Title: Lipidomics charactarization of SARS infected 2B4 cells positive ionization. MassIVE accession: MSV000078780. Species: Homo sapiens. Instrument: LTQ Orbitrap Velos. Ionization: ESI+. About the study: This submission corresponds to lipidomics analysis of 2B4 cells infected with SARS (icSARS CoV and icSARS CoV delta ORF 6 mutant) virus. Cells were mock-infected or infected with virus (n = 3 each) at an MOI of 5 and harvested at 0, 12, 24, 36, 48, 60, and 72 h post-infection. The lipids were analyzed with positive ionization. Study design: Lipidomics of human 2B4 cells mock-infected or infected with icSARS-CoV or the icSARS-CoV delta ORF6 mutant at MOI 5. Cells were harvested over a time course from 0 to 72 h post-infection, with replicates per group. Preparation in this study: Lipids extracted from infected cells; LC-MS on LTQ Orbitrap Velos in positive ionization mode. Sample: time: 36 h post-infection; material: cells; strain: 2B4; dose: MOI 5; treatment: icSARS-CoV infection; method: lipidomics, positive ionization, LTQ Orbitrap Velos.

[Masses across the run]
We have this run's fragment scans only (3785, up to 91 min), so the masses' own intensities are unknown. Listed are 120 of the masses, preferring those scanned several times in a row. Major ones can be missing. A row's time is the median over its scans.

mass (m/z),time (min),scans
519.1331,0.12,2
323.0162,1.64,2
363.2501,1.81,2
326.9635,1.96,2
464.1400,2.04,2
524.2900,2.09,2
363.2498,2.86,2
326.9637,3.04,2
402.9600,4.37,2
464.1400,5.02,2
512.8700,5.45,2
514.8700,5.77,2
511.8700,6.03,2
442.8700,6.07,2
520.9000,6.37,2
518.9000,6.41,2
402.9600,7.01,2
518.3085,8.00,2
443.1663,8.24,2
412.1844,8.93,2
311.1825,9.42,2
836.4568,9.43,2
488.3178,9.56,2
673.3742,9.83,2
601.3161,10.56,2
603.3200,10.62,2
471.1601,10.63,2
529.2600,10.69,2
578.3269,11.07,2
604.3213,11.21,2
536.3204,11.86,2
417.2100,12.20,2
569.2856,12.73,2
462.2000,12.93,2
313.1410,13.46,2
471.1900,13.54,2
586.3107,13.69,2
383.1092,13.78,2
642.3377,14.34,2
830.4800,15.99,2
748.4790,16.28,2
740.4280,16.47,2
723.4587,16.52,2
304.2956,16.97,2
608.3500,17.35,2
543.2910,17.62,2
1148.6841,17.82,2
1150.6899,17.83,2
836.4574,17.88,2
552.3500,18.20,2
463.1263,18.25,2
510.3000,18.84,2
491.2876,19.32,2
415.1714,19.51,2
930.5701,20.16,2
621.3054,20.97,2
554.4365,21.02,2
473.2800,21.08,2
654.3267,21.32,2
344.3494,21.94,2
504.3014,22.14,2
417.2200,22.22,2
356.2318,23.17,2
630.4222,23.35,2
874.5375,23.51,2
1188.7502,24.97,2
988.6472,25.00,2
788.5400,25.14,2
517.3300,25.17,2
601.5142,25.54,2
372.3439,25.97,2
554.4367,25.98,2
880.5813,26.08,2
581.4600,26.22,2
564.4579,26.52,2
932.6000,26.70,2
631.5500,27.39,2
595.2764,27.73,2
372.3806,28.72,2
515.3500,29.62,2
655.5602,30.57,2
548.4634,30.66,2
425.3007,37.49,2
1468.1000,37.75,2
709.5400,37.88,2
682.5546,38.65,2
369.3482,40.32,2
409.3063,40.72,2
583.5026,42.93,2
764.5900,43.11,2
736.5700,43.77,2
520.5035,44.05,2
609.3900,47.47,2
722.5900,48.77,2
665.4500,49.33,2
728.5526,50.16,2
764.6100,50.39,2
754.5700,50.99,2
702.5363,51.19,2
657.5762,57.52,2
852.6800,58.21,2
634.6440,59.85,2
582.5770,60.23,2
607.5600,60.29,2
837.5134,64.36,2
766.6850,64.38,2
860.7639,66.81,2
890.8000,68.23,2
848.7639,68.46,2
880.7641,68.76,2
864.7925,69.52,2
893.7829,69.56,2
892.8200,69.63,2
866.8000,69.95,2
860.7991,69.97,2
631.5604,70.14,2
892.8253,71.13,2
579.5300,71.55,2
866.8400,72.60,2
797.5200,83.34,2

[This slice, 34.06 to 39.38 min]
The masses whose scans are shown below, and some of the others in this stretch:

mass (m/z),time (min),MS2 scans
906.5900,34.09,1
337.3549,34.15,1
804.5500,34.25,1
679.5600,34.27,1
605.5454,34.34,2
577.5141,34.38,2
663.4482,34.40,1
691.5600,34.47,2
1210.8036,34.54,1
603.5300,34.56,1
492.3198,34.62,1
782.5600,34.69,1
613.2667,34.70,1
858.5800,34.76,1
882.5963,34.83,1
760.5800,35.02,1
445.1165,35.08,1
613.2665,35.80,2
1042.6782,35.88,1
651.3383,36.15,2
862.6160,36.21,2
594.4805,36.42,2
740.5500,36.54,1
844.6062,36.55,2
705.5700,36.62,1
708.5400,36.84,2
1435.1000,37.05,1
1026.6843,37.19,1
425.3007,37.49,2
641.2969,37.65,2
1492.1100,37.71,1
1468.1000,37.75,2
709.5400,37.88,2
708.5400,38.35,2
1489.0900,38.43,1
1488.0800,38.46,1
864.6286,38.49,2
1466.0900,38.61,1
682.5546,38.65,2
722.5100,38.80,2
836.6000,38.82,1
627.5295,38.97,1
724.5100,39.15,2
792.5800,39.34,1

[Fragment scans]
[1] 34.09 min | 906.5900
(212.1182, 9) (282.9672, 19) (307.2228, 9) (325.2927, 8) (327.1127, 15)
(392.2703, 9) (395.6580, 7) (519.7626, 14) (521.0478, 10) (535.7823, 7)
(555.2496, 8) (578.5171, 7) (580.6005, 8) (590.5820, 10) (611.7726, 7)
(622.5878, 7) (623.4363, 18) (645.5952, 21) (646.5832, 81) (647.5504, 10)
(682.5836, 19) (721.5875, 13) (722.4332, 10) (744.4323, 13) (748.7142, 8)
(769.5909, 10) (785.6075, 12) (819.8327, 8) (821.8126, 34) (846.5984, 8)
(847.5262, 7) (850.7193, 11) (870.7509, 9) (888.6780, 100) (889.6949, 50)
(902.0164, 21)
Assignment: Tentative composition C47H87NO13P+. What was isolated is the M+2 isotope of that ion.

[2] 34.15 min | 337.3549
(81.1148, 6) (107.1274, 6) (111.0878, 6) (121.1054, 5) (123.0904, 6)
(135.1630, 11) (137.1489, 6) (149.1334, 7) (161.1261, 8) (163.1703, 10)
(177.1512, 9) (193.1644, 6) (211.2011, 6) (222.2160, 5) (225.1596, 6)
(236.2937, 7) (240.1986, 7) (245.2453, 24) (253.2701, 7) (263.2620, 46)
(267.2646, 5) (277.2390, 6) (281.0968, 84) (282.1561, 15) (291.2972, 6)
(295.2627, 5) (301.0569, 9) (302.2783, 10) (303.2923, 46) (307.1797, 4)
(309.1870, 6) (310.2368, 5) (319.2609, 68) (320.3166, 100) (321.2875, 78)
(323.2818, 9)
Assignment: Tentative composition C22H45N2+. Some main peaks are unassigned, so the spectrum may be mixed.

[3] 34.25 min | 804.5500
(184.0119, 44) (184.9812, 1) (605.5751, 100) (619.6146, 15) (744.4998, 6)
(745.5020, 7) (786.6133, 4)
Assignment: Tentative composition C46H79NO8P+. This scan alone may not settle the call.

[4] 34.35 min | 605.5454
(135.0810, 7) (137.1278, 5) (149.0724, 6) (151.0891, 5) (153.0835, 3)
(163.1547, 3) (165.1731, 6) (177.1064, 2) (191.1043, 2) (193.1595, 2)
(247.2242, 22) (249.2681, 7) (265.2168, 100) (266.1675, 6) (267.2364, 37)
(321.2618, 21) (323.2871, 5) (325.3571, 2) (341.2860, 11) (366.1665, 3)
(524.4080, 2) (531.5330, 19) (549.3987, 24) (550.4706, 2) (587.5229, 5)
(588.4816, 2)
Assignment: Composition C39H73O4+; not identified further. This scan alone may not settle the call.

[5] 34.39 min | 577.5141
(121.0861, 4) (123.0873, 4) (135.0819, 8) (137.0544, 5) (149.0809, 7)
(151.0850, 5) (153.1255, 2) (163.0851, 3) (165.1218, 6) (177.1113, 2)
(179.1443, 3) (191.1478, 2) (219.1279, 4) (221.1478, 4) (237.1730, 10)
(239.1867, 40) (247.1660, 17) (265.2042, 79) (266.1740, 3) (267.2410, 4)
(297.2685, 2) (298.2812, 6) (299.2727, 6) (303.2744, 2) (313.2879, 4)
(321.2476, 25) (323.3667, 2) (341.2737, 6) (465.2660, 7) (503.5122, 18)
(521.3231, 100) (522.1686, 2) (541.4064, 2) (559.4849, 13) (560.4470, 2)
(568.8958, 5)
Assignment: Tentative composition C37H69O4+. This scan alone may not settle the call.

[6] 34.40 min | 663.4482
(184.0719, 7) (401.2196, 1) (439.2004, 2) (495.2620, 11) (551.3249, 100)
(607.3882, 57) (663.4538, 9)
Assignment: Precursor loses C4H8 to 607.3882. Likely Tris(2,4-di-tert-butylphenyl)phosphate, CC(C)(C)c1ccc(OP(=O)(Oc2ccc(C(C)(C)C)cc2C(C)(C)C)Oc2ccc(C(C)(C)C)cc2C(C)(C)C)c(C(C)(C)C)c1 or a close isomer (C42H63O4P, [M+H]+).
Chance of each structure for C42H63O4P [M+H]+: Tris(2,4-di-tert-butylphenyl)phosphate, CC(C)(C)c1ccc(OP(=O)(Oc2ccc(C(C)(C)C)cc2C(C)(C)C)Oc2ccc(C(C)(C)C)cc2C(C)(C)C)c(C(C)(C)C)c1, p=0.38; not listed, p=0.62

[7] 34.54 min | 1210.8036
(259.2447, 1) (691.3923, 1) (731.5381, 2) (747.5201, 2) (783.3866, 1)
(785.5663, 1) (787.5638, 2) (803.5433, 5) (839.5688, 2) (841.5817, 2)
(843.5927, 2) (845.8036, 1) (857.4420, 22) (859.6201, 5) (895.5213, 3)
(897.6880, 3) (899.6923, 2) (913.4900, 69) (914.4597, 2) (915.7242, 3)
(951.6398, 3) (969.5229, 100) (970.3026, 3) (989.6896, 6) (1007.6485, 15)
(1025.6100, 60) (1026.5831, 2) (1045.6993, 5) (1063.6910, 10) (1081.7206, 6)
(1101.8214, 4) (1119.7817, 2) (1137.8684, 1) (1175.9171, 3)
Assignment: Tentative composition C61H109N11NaO12+. This scan alone may not settle the call.

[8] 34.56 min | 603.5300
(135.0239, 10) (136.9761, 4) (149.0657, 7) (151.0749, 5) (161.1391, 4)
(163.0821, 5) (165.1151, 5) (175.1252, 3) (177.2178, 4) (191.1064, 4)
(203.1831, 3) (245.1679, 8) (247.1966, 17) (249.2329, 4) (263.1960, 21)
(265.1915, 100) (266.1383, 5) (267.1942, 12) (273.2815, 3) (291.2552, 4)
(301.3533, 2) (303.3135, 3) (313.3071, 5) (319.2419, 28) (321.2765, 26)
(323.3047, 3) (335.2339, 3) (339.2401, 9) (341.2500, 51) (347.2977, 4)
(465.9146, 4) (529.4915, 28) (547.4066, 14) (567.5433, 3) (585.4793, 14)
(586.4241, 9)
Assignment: Composition C39H71O4+; not identified further. This scan alone may not settle the call.

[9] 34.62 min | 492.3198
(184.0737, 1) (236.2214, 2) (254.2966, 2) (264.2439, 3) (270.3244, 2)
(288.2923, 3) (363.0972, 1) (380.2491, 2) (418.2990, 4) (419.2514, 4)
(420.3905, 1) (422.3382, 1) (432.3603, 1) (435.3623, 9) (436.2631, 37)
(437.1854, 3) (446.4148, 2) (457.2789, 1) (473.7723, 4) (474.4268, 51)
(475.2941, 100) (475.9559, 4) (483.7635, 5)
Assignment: Precursor loses NH3 to 475.2941. Tentative composition C28H47NO4P+. This ion alone may not settle the call.

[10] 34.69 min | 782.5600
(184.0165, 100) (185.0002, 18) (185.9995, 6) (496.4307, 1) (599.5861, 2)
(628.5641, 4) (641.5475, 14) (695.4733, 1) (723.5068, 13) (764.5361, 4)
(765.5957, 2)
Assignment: Tentative composition C42H82NNaO8P+. This ion alone may not settle the call.

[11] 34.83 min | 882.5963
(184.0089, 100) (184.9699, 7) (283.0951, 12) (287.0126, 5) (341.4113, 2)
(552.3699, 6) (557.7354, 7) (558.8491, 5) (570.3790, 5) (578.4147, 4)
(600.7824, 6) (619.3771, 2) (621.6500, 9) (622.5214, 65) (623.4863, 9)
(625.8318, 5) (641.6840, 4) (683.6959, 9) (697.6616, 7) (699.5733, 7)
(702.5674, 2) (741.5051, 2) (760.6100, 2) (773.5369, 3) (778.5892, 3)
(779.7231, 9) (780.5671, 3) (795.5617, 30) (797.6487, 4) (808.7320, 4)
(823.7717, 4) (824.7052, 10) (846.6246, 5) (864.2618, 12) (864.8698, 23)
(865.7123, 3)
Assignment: Tentative composition C52H85NO8P+. This scan alone may not settle the call.

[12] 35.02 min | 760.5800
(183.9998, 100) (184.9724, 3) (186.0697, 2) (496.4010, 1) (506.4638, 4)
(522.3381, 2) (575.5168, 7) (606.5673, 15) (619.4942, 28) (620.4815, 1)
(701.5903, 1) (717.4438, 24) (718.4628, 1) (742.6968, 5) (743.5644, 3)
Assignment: A weak lead: PC 34:1, C42H82NO8P, [M+H]+. This scan alone may not settle the call.

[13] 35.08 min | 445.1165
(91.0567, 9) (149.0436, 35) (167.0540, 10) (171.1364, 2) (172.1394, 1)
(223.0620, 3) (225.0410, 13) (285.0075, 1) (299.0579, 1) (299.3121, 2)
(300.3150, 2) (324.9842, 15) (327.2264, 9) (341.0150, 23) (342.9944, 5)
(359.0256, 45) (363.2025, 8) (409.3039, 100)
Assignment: Likely siloxane background ion.

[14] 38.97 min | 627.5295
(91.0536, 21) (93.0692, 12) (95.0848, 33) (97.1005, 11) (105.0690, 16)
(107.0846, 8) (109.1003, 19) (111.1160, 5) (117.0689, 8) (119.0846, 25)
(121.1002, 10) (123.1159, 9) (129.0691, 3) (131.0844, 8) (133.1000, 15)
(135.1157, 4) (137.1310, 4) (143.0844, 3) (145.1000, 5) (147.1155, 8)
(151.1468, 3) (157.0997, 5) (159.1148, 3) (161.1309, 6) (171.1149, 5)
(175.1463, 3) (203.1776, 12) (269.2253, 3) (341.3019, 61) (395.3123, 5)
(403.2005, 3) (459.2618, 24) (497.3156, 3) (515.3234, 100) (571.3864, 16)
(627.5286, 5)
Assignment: Composition C41H71O4+; not identified further.

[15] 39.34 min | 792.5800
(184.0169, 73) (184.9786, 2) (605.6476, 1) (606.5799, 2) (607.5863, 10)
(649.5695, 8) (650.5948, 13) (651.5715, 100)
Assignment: Tentative composition C46H83NO7P+. This scan alone may not settle the call.

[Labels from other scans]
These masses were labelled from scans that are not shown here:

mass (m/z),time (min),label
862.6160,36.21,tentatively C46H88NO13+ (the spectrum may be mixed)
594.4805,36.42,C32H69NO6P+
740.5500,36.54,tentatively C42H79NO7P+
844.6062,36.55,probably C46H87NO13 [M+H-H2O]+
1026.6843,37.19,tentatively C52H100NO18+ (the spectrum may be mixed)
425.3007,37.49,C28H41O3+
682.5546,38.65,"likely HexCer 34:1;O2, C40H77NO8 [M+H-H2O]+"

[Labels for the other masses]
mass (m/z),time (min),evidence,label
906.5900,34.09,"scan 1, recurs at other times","perhaps an isotope peak of C47H87NO13P+ (perhaps background, or a peak's tail)"
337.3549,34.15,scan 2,tentatively C22H45N2+ (the spectrum may be mixed)
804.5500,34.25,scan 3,tentatively C46H79NO8P+
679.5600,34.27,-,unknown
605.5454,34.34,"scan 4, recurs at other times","probably C39H73O4+ (perhaps background, or a peak's tail)"
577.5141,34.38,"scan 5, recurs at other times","tentatively C37H69O4+ (perhaps background, or a peak's tail)"
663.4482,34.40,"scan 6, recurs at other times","likely Tris(2,4-di-tert-butylphenyl)phosphate or an isomer, C42H63O4P [M+H]+, usually a lab contaminant (perhaps background, or a peak's tail)"
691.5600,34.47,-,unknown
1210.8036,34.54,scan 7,tentatively C61H109N11NaO12+
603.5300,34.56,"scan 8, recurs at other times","probably C39H71O4+ (perhaps background, or a peak's tail)"
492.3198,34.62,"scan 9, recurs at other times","tentatively C28H47NO4P+ (perhaps background, or a peak's tail)"
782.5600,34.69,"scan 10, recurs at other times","tentatively C42H82NNaO8P+ (perhaps background, or a peak's tail)"
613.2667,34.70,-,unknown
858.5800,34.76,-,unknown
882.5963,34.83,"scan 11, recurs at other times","tentatively C52H85NO8P+ (perhaps background, or a peak's tail)"
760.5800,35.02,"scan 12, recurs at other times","tentatively PC 34:1, C42H82NO8P [M+H]+ (perhaps background, or a peak's tail)"
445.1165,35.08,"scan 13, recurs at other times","probably a siloxane background ion (perhaps background, or a peak's tail)"
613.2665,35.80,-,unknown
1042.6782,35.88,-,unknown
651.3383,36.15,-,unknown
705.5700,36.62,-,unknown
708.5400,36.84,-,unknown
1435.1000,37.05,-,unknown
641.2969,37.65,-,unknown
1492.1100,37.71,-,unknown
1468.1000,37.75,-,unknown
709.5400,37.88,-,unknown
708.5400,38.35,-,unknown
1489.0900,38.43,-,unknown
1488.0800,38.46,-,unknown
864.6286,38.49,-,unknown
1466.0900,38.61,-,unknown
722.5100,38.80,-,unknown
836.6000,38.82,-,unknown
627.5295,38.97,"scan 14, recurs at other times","C41H71O4+ (perhaps background, or a peak's tail)"
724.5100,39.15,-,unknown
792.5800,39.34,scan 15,tentatively C46H83NO7P+